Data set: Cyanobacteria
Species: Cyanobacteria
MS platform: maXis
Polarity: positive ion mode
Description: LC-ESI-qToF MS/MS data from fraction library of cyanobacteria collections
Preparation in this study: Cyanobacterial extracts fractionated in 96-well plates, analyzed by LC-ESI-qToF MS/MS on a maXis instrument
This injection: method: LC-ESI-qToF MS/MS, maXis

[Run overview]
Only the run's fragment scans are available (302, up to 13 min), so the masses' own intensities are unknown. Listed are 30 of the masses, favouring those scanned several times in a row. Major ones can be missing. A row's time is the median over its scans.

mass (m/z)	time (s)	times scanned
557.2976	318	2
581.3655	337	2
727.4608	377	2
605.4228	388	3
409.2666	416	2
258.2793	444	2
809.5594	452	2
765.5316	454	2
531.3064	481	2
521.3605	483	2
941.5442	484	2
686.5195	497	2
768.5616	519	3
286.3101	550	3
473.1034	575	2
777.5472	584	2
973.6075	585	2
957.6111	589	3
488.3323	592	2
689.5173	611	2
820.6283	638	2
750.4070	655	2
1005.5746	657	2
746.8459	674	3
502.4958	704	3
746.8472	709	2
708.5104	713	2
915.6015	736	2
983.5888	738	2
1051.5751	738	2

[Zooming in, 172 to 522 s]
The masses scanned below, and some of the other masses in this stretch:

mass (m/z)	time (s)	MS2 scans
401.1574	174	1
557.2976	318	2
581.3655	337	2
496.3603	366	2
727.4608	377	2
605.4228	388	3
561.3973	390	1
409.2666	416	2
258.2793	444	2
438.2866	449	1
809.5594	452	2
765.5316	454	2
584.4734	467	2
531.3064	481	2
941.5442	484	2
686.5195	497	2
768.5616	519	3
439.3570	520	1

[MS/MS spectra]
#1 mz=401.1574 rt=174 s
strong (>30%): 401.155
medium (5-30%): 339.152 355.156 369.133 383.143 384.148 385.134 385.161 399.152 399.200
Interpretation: Best ion formula, uncertain: C20H26NaO7+.

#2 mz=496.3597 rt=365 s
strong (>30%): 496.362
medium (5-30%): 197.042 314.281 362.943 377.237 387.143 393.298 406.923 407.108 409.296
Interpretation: Best ion formula, uncertain: C26H51NNaO6+. This ion alone may not settle the call.

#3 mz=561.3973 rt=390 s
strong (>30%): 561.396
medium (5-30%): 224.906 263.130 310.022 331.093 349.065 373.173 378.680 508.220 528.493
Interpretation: Best ion formula, uncertain: C28H58NaO9+.

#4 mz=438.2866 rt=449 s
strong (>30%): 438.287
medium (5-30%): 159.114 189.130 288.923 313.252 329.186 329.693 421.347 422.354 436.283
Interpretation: Best ion formula, uncertain: C24H40NO6+. This ion alone may not settle the call.

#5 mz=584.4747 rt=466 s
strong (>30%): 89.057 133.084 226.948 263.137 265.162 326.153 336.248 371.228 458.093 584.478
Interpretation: Best ion formula, uncertain: C30H66NO9+. The call may need more than this one scan.

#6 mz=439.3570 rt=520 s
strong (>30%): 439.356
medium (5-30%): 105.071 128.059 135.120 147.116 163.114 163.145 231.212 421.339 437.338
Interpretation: Best ion formula, uncertain: C30H47O2+.

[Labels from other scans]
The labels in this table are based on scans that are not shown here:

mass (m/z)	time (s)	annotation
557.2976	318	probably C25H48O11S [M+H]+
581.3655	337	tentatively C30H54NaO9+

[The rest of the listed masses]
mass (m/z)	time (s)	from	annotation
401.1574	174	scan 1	tentatively C20H26NaO7+
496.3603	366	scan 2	tentatively C26H51NNaO6+
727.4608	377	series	probably an ethoxylated polymer, one of a series with steps of C2H4O
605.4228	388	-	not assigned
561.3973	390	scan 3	tentatively C28H58NaO9+
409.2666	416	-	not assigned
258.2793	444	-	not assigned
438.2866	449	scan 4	tentatively C24H40NO6+
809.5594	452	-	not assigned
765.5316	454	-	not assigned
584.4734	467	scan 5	tentatively C30H66NO9+
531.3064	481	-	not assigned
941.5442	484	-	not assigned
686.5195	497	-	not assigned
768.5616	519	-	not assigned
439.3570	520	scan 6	tentatively C30H47O2+